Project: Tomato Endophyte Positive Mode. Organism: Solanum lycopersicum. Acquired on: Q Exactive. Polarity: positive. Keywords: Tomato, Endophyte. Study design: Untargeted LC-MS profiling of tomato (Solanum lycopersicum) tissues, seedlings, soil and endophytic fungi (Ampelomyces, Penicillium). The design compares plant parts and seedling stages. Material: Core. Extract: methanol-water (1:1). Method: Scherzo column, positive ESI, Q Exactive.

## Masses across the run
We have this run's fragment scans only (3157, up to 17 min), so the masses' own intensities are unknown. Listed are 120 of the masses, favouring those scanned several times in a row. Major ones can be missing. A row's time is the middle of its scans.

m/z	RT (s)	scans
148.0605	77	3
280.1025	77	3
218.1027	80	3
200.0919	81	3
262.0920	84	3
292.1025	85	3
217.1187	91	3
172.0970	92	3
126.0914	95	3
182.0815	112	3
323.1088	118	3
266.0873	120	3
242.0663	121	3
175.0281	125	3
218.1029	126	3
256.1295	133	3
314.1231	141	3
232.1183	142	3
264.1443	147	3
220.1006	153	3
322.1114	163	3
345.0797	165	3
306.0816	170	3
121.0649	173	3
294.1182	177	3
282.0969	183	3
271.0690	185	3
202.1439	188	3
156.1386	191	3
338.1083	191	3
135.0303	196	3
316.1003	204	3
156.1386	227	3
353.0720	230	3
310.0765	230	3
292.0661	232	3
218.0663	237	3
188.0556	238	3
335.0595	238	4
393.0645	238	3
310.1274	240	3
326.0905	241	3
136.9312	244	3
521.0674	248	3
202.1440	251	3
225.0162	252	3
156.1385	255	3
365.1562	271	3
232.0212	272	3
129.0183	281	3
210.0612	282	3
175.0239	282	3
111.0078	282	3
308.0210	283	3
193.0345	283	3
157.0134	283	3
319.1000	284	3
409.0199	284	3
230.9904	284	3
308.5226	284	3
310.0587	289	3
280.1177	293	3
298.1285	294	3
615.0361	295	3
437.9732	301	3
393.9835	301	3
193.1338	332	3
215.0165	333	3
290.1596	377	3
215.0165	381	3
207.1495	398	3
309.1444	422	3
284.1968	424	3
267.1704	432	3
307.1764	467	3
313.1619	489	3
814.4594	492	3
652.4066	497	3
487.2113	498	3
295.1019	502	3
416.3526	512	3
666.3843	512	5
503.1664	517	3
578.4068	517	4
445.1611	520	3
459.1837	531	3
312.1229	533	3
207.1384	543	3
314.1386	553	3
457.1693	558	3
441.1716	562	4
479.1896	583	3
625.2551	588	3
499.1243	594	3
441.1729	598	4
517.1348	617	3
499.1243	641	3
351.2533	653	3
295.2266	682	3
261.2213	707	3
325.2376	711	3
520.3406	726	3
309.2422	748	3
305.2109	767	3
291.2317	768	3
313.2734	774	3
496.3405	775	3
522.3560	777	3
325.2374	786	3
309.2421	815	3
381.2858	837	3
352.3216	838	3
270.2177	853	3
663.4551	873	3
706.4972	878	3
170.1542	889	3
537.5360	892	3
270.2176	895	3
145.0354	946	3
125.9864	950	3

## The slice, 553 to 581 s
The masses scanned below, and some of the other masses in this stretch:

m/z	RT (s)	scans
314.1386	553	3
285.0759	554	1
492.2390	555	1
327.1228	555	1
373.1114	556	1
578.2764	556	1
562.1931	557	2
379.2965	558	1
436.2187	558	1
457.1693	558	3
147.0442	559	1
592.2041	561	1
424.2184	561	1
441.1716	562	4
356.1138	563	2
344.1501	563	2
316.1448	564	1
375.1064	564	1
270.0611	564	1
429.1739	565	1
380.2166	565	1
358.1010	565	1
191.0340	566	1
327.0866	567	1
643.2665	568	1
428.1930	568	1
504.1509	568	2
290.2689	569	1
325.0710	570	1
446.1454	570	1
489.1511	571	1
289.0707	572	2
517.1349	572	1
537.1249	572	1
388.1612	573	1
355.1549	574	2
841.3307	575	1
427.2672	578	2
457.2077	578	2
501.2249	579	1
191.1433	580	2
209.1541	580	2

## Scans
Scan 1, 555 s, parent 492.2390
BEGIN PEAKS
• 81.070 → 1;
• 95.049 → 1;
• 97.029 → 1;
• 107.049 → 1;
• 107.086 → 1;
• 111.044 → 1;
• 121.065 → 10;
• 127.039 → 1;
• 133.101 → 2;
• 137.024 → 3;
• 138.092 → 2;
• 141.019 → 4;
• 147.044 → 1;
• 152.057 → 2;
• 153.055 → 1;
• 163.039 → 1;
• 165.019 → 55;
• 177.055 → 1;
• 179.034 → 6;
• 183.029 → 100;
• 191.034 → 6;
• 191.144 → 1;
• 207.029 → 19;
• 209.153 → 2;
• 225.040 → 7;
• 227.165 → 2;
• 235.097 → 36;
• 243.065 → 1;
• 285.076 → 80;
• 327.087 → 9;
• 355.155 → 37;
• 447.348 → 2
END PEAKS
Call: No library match. Formula candidates: C29H34NO6+, score 0.80. Under C29H34NO6+: fragments: 355.155 C21H23O5+, 327.087 C18H15O6+, 285.076 C16H13O5+, 235.097 C13H15O4+, 225.040 C10H9O6+, 207.029 C10H7O5+, 191.034 C10H7O4+, 183.029 C8H7O5+, 179.034 C9H7O4+, 165.019 C8H5O4+, 121.065 C8H9O+.

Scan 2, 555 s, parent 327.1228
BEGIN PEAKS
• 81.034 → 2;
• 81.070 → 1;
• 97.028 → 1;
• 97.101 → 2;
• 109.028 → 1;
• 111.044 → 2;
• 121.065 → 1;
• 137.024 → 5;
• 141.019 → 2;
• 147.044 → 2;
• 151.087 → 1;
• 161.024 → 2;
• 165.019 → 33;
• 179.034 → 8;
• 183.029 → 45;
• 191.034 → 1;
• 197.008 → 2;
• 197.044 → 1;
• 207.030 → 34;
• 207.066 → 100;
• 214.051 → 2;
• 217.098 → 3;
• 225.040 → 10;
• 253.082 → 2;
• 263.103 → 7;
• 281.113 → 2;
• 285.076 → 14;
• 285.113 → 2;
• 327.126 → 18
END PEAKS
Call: Likely formula C19H18O5 ([M+H]+, ion C19H19O5+). Estimated probability 0.70. Likely class: Flavonoids.
Peak formulas, by exact mass: 327.126 = C19H19O5+ precursor; 285.076 = C16H13O5+ (C3H6 lost); 207.066 = C11H11O4+; 207.030 = C10H7O5+; 183.029 = C8H7O5+; 179.034 = C9H7O4+; 165.019 = C8H5O4+; 137.024 = C7H5O3+
Possible structures for C19H18O5 [M+H]+ (probability): O=C1CC(c2ccc(O)cc2)Oc2c(CC3CC3)c(O)cc(O)c21 0.28; CC=CCc1c(O)cc(O)c2c1OC(c1ccc(O)cc1)CC2=O 0.20; something else 0.52

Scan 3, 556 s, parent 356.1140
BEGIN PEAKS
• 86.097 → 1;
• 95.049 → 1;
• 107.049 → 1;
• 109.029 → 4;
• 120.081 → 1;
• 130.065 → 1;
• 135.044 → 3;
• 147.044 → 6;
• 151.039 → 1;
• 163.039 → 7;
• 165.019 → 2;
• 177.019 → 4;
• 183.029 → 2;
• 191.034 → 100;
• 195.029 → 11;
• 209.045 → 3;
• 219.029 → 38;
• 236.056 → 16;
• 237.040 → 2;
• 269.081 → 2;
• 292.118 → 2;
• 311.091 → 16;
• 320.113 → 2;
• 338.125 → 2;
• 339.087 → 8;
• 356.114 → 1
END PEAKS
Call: [M+H]+ of C19H17NO6; a weak lead is O=C1CCC(c2c(O)cc3c(c2O)C(=O)CC(c2ccc(O)cc2)O3)N1 or something close to it. Estimated probability 0.52. Likely class: Flavonoids.
Peak formulas, by exact mass: 356.114 = C19H18NO6+ precursor; 339.087 = C19H15O6+ (NH3 lost); 311.091 = C18H15O5+ (CH3NO lost); 236.056 = C11H10NO5+; 219.029 = C11H7O5+; 195.029 = C9H7O5+; 191.034 = C10H7O4+; 163.039 = C9H7O3+; 147.044 = C9H7O2+; 109.029 = C6H5O2+
Possible structures for C19H17NO6 [M+H]+ (probability): O=C1CCC(c2c(O)cc3c(c2O)C(=O)CC(c2ccc(O)cc2)O3)N1 0.44; O=C1CCC(c2c(O)cc(O)c3c2OC(c2ccc(O)cc2)CC3=O)N1 0.19; something else 0.37

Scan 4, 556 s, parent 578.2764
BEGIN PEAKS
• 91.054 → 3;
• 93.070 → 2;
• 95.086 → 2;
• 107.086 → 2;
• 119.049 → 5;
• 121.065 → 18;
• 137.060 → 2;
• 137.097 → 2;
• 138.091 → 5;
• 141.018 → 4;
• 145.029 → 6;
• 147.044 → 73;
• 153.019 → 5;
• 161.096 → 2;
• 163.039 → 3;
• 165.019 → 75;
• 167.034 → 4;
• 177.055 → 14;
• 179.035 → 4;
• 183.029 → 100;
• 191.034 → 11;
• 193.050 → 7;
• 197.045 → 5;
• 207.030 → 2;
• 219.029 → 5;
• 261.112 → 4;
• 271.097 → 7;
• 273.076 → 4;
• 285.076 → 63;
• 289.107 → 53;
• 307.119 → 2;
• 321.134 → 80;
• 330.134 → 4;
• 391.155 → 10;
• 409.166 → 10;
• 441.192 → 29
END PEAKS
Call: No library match. Formula candidates: C33H40NO8+, score 0.39; C28H45NNaO8S+, score 0.10. Fragments with one fitting formula: 121.065 C8H9O+.

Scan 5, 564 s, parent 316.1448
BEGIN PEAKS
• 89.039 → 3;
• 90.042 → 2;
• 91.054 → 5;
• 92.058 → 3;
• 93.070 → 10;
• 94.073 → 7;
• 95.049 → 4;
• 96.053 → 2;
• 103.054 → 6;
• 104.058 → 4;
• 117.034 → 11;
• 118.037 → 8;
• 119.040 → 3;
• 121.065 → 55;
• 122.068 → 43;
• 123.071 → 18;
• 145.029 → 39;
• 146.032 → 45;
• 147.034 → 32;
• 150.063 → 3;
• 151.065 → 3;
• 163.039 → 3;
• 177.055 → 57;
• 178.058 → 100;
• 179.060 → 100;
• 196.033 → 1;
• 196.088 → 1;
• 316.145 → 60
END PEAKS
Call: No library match. No confident formula. Fragments with one fitting formula: 121.065 C8H9O+, 103.054 C8H7+, 93.070 C7H9+, 91.054 C7H7+.

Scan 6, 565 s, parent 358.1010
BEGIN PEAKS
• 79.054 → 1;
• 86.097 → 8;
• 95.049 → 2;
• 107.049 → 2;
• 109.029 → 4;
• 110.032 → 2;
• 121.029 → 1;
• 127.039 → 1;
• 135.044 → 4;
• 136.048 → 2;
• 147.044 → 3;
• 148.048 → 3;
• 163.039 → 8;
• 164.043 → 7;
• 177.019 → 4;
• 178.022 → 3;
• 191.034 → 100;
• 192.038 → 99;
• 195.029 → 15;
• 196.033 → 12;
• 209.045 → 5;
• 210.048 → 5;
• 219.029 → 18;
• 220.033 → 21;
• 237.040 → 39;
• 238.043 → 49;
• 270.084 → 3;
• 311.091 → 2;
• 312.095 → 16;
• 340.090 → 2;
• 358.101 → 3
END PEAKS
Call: Ion formula C19H17O7+; adduct and structure open. What was isolated is the M+1 isotope of that ion.

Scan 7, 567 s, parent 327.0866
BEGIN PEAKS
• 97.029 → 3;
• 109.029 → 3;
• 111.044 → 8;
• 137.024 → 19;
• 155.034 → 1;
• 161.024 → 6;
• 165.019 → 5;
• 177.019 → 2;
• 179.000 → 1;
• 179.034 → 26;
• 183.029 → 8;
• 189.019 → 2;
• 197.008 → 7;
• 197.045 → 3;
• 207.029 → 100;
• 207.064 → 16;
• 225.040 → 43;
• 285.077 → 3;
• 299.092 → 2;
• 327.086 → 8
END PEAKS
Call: Ion formula C18H15O6+; adduct and structure open. Estimated probability 0.99.
Peak formulas, by exact mass: 327.086 = C18H15O6+ precursor; 225.040 = C10H9O6+; 207.029 = C10H7O5+; 197.008 = C8H5O6+; 183.029 = C8H7O5+; 179.034 = C9H7O4+; 165.019 = C8H5O4+; 161.024 = C9H5O3+; 137.024 = C7H5O3+; 111.044 = C6H7O2+

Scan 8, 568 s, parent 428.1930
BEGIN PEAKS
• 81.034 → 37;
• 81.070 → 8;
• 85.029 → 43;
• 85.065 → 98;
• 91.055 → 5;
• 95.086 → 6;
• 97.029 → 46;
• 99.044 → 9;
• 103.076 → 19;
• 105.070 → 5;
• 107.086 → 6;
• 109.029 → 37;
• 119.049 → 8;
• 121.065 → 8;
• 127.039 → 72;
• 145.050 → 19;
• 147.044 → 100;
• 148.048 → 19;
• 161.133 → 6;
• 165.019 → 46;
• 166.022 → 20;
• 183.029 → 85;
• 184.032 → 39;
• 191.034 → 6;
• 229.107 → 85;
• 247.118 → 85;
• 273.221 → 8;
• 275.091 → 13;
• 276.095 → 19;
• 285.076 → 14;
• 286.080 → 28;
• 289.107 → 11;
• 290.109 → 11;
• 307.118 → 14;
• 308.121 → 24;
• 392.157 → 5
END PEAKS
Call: [M+NH4]+ of C20H26O9; a weak lead is CCC(C)C(=O)OCC1OC(OC(=O)C=Cc2ccc(O)cc2)C(O)C(O)C1O or something close to it. Estimated probability 0.51.
Peak formulas, by exact mass: 307.118 = C16H19O6+; 247.118 = C11H19O6+; 229.107 = C11H17O5+; 191.034 = C10H7O4+; 183.029 = C8H7O5+; 165.019 = C8H5O4+; 161.133 = C12H17+; 147.044 = C9H7O2+; 145.050 = C6H9O4+; 127.039 = C6H7O3+; 121.065 = C8H9O+; 119.049 = C8H7O+; 109.029 = C6H5O2+; 107.086 = C8H11+; 105.070 = C8H9+; 103.076 = C5H11O2+; 99.044 = C5H7O2+; 97.029 = C5H5O2+; 95.086 = C7H11+; 91.055 = C7H7+; 85.065 = C5H9O+; 85.029 = C4H5O2+; 81.070 = C6H9+; 81.034 = C5H5O+

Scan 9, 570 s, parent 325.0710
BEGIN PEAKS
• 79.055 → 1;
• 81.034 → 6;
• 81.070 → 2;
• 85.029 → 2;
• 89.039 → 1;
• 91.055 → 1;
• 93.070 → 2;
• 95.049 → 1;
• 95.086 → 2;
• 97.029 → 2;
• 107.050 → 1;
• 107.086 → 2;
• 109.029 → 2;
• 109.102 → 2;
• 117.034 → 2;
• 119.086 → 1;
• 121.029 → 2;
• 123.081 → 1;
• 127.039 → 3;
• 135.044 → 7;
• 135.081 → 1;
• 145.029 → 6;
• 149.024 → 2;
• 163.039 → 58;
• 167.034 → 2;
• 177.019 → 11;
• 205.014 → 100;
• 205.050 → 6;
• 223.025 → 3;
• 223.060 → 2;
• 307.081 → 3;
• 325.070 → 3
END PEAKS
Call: Ion formula C18H13O6+; adduct and structure open. Estimated probability 0.93.
Peak formulas, by exact mass: 325.070 = C18H13O6+ precursor; 205.050 = C11H9O4+; 177.019 = C9H5O4+; 163.039 = C9H7O3+; 145.029 = C9H5O2+; 135.044 = C8H7O2+; 81.034 = C5H5O+

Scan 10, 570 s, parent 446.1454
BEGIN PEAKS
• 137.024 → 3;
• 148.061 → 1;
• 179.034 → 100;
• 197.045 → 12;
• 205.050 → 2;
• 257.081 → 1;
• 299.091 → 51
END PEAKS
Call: Ion formula probably C22H24NO9+. Estimated probability 0.73.
Peak formulas, by exact mass: 299.091 = C17H15O5+; 197.045 = C9H9O5+; 179.034 = C9H7O4+

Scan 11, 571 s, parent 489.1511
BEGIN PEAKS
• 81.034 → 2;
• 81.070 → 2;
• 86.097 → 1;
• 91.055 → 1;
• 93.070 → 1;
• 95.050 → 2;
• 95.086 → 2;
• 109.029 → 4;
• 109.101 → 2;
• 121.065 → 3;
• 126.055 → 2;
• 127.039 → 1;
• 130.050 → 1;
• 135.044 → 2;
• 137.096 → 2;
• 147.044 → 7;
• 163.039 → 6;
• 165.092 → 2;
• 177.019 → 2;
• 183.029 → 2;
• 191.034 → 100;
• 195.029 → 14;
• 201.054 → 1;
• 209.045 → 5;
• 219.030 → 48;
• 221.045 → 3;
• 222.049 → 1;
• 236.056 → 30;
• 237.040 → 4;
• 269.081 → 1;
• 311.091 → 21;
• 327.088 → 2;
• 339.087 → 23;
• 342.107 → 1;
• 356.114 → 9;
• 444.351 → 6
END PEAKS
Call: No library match. Formula candidates: C23H25N2O10+, score 0.50. Top candidate: [M+H]+ of C23H24N2O10. Under C23H25N2O10+: fragment formulas: 356.114 C19H18NO6+, 339.087 C19H15O6+, 311.091 C18H15O5+, 237.040 C11H9O6+, 236.056 C11H10NO5+, 219.030 C11H7O5+, 209.045 C10H9O5+, 195.029 C9H7O5+, 191.034 C10H7O4+, 163.039 C9H7O3+, 147.044 C9H7O2+, 109.029 C6H5O2+.

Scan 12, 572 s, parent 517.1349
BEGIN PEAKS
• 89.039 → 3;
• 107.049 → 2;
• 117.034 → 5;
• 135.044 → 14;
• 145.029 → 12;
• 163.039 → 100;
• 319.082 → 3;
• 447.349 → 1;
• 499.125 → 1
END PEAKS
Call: [M+H]+ of C25H24O12: Isochlorogenic acid A, O=C(C=Cc1ccc(O)c(O)c1)OC1CC(O)(C(=O)O)CC(OC(=O)C=Cc2ccc(O)c(O)c2)C1O, or an isomer much like it. Estimated probability 0.95. Likely class: Organooxygen compounds.
Peak formulas, by exact mass: 163.039 = C9H7O3+; 145.029 = C9H5O2+; 135.044 = C8H7O2+; 117.034 = C8H5O+
Possible structures for C25H24O12 [M+H]+ (probability): Isochlorogenic acid A, O=C(C=Cc1ccc(O)c(O)c1)OC1CC(O)(C(=O)O)CC(OC(=O)C=Cc2ccc(O)c(O)c2)C1O 0.42; 3,4-di-O-caffeoylquinic acid, O=C(C=Cc1ccc(O)c(O)c1)OC1CC(O)(C(=O)O)CC(O)C1OC(=O)C=Cc1ccc(O)c(O)c1 0.17; Cynarin, O=C(C=Cc1ccc(O)c(O)c1)OC1CC(OC(=O)C=Cc2ccc(O)c(O)c2)(C(=O)O)CC(O)C1O 0.13; 1,4-Dicaffeoylquinic acid, O=C(C=Cc1ccc(O)c(O)c1)OC1C(O)CC(OC(=O)C=Cc2ccc(O)c(O)c2)(C(=O)O)CC1O 0.06; something else 0.22

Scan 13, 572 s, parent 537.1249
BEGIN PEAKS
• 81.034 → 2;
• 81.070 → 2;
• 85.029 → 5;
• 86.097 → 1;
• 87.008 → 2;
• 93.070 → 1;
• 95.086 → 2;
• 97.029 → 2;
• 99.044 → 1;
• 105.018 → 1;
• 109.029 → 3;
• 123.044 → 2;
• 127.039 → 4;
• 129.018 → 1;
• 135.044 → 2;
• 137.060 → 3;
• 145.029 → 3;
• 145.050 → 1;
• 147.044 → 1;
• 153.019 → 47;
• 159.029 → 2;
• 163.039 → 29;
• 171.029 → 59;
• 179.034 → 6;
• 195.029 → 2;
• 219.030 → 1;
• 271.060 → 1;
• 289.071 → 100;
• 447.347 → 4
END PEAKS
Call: Likely formula C24H24O14 ([M+H]+, ion C24H25O14+). Estimated probability 0.95. Likely class: Flavonoids.
Peak formulas, by exact mass: 289.071 = C15H13O6+; 179.034 = C9H7O4+; 171.029 = C7H7O5+; 163.039 = C9H7O3+; 153.019 = C7H5O4+; 85.029 = C4H5O2+
Possible structures for C24H24O14 [M+H]+ (probability): O=C(O)CC(=O)OCC1OC(Oc2cc(O)c3c(c2)OC(c2ccc(O)c(O)c2)CC3=O)C(O)C(O)C1O 0.45; O=C(O)CC(=O)OCC1OC(Oc2ccc3c(c2O)OC(c2ccc(O)c(O)c2)CC3=O)C(O)C(O)C1O (in silico) 0.05; O=C(O)CC(=O)OCC1OC(Oc2ccc(C3CC(=O)c4c(O)cc(O)cc4O3)cc2O)C(O)C(O)C1O (in silico) 0.03; something else 0.47

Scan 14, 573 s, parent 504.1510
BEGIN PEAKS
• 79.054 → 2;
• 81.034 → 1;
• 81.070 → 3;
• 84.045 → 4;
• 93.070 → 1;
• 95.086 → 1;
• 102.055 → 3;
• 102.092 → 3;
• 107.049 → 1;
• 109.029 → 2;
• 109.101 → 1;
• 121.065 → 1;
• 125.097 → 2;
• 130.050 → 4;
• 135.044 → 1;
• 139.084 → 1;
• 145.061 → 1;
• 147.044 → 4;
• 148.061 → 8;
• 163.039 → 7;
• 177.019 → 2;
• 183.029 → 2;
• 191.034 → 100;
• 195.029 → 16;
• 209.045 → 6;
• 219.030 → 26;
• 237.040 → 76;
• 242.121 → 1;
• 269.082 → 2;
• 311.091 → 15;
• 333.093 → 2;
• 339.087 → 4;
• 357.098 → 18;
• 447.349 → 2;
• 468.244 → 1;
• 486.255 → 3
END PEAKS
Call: Ion formula C24H26NO11+; adduct and structure open. Estimated probability 0.98.
Peak formulas, by exact mass: 357.098 = C19H17O7+; 339.087 = C19H15O6+; 311.091 = C18H15O5+; 237.040 = C11H9O6+; 219.030 = C11H7O5+; 209.045 = C10H9O5+; 195.029 = C9H7O5+; 191.034 = C10H7O4+; 163.039 = C9H7O3+; 148.061 = C5H10NO4+; 147.044 = C9H7O2+; 84.045 = C4H6NO+

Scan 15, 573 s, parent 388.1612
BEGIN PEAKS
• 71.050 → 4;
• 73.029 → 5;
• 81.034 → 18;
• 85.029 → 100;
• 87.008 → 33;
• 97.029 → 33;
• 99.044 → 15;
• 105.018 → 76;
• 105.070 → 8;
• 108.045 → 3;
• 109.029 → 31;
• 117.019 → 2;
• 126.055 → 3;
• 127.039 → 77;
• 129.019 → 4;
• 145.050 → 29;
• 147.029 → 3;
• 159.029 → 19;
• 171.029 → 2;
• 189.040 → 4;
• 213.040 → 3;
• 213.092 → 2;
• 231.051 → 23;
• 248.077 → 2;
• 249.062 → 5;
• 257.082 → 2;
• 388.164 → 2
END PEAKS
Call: Likely formula C17H22O9 ([M+NH4]+, ion C17H26NO9+). Estimated probability 0.99. Likely class: Organooxygen compounds.
Peak formulas, by exact mass: 388.164 = C17H26NO9+ precursor; 249.062 = C9H13O8+; 231.051 = C9H11O7+; 159.029 = C6H7O5+; 145.050 = C6H9O4+; 127.039 = C6H7O3+; 109.029 = C6H5O2+; 105.070 = C8H9+; 105.018 = C3H5O4+; 99.044 = C5H7O2+; 97.029 = C5H5O2+; 87.008 = C3H3O3+; 85.029 = C4H5O2+; 81.034 = C5H5O+; 73.029 = C3H5O2+
Possible structures for C17H22O9 [M+NH4]+ (probability): O=C(O)CC(=O)OCC1OC(OCCc2ccccc2)C(O)C(O)C1O (in silico) 0.15; something else 0.85

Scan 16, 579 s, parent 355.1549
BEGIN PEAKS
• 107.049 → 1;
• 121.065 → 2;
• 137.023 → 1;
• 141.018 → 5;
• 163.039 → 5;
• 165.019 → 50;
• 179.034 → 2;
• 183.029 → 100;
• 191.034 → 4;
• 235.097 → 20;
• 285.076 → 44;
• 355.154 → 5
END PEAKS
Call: Ion formula C21H23O5+; adduct and structure open. Estimated probability 1.00. Likely class: Flavonoids.
Peak formulas, by exact mass: 355.154 = C21H23O5+ precursor; 285.076 = C16H13O5+ (C5H10 lost); 235.097 = C13H15O4+; 183.029 = C8H7O5+; 165.019 = C8H5O4+; 163.039 = C9H7O3+; 141.018 = C6H5O4+

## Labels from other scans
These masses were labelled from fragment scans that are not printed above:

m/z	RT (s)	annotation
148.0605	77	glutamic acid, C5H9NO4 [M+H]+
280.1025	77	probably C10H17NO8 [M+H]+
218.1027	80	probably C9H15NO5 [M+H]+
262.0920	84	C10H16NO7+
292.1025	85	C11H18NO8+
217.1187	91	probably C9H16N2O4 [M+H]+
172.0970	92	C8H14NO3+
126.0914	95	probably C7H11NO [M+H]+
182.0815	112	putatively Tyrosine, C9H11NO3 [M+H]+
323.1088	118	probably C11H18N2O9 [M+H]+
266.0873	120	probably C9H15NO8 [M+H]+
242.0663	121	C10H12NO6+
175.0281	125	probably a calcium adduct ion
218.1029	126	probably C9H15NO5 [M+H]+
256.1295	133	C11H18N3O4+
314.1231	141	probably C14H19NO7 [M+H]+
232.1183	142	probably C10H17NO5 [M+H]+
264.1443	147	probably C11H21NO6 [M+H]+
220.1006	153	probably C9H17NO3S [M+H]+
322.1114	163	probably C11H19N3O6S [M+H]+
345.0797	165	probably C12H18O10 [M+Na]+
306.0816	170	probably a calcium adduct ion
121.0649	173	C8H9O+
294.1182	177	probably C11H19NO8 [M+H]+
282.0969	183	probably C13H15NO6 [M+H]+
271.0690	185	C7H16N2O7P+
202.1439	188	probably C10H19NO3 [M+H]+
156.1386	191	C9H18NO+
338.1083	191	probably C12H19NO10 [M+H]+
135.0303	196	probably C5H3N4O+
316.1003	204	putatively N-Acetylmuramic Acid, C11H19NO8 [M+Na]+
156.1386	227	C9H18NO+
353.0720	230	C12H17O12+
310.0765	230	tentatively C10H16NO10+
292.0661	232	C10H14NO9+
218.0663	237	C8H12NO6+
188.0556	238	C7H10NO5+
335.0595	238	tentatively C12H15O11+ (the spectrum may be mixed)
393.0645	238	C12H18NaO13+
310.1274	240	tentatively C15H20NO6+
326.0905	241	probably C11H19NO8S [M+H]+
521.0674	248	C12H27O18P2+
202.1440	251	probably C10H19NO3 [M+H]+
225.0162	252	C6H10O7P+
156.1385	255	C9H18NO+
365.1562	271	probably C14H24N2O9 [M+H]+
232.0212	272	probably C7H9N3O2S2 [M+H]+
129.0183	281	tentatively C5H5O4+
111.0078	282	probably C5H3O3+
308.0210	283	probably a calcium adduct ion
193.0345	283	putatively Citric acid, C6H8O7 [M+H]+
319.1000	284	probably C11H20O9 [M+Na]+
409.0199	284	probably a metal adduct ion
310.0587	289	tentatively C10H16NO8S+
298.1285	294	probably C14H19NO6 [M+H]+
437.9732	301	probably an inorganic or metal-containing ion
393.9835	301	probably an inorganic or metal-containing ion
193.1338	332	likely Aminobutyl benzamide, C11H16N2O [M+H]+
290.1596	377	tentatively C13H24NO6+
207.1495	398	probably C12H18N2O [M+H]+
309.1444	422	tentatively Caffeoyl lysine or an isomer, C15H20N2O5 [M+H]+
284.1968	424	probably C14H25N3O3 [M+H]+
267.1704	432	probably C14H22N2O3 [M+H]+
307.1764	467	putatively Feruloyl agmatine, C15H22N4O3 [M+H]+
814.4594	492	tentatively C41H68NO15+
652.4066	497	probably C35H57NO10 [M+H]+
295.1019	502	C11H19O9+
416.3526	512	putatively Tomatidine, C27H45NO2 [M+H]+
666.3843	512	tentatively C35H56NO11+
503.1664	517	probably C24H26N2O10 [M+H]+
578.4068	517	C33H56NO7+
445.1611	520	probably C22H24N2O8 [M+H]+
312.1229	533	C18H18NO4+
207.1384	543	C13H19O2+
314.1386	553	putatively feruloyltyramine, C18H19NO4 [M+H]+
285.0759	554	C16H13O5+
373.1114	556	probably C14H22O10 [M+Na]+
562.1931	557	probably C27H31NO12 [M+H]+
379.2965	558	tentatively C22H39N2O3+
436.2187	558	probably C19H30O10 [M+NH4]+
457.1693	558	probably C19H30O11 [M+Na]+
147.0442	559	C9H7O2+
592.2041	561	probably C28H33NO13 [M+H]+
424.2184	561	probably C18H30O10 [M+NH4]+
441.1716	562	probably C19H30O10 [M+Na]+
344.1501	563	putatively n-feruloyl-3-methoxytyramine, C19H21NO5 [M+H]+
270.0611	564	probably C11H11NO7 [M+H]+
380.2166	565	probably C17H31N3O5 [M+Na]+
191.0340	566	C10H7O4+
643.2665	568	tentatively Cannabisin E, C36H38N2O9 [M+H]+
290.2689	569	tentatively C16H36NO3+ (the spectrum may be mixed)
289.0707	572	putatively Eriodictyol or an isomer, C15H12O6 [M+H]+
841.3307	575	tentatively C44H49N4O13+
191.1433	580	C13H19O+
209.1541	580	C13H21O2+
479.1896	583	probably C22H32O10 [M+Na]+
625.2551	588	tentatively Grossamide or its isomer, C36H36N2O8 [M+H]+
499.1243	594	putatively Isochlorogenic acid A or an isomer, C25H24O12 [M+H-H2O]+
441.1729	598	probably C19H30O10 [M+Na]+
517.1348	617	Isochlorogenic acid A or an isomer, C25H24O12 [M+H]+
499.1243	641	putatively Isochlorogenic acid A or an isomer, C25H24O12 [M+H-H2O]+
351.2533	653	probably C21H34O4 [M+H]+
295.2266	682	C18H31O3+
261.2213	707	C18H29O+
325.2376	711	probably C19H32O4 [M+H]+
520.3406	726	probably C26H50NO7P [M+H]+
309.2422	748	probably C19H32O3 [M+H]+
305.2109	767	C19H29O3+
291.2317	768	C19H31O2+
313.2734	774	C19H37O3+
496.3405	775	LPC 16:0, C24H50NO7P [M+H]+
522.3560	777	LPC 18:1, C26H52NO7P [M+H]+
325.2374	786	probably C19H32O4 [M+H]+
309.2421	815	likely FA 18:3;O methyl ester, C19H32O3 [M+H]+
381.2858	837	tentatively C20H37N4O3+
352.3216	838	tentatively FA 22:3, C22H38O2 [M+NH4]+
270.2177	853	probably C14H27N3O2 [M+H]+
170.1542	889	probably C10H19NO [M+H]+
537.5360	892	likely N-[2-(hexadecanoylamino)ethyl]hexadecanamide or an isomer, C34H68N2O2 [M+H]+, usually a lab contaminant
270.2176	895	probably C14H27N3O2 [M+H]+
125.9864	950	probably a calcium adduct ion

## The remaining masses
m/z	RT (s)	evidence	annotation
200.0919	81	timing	probably [M+H-H2O]+ of the molecule that gives 218.1027 (C9H15NO5)
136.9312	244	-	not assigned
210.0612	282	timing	probably [M+NH4]+ of the molecule that gives 193.0345 (putatively Citric acid)
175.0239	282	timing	probably [M+H-H2O]+ of the molecule that gives 193.0345 (putatively Citric acid)
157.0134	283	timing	probably [M+H-2H2O]+ of the molecule that gives 193.0345 (putatively Citric acid)
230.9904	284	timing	probably [M+K]+ of the molecule that gives 193.0345 (putatively Citric acid)
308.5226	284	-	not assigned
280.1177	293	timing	probably [M+H-H2O]+ of the molecule that gives 298.1285 (C14H19NO6)
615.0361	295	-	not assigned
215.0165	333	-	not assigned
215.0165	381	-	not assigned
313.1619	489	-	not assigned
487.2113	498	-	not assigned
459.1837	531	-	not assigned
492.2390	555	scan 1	not assigned
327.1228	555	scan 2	probably C19H18O5 [M+H]+
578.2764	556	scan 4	not assigned
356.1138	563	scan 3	tentatively O=C1CCC(c2c(O)cc3c(c2O)C(=O)CC(c2ccc(O)cc2)O3)N1 or an isomer, C19H17NO6 [M+H]+
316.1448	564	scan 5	not assigned
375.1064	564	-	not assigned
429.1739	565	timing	probably [M+Na]+ of the molecule that gives 424.2184 (C18H30O10)
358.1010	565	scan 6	perhaps an isotope peak of C19H17O7+
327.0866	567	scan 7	C18H15O6+
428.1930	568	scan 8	tentatively CCC(C)C(=O)OCC1OC(OC(=O)C=Cc2ccc(O)cc2)C(O)C(O)C1O or an isomer, C20H26O9 [M+NH4]+
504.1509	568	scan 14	C24H26NO11+
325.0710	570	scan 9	C18H13O6+
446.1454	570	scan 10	tentatively C22H24NO9+
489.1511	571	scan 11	not assigned
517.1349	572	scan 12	Isochlorogenic acid A or an isomer, C25H24O12 [M+H]+
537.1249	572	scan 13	probably C24H24O14 [M+H]+
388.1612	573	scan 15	probably C17H22O9 [M+NH4]+
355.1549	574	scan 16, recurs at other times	C21H23O5+ (perhaps background, or a peak's tail)
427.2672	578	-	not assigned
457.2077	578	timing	probably [M+H]+ of the molecule that gives 479.1896 (C22H32O10)
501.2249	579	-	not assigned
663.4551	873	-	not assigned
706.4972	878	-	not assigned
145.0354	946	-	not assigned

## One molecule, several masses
- At 80 s, 2 masses probably come from one molecule, C9H15NO5: 218.1027 [M+H]+ and 200.0919 [M+H-H2O]+.
- At 283 s, 5 masses probably come from one molecule, putatively Citric acid (C6H8O7): 193.0345 [M+H]+, 210.0612 [M+NH4]+, 230.9904 [M+K]+, 175.0239 [M+H-H2O]+ and 157.0134 [M+H-2H2O]+.
- At 294 s, 2 masses probably come from one molecule, C14H19NO6: 298.1285 [M+H]+ and 280.1177 [M+H-H2O]+.
- At 561 s, 2 masses probably come from one molecule, C18H30O10: 424.2184 [M+NH4]+ and 429.1739 [M+Na]+.
- At 583 s, 2 masses probably come from one molecule, C22H32O10: 479.1896 [M+Na]+ and 457.2077 [M+H]+.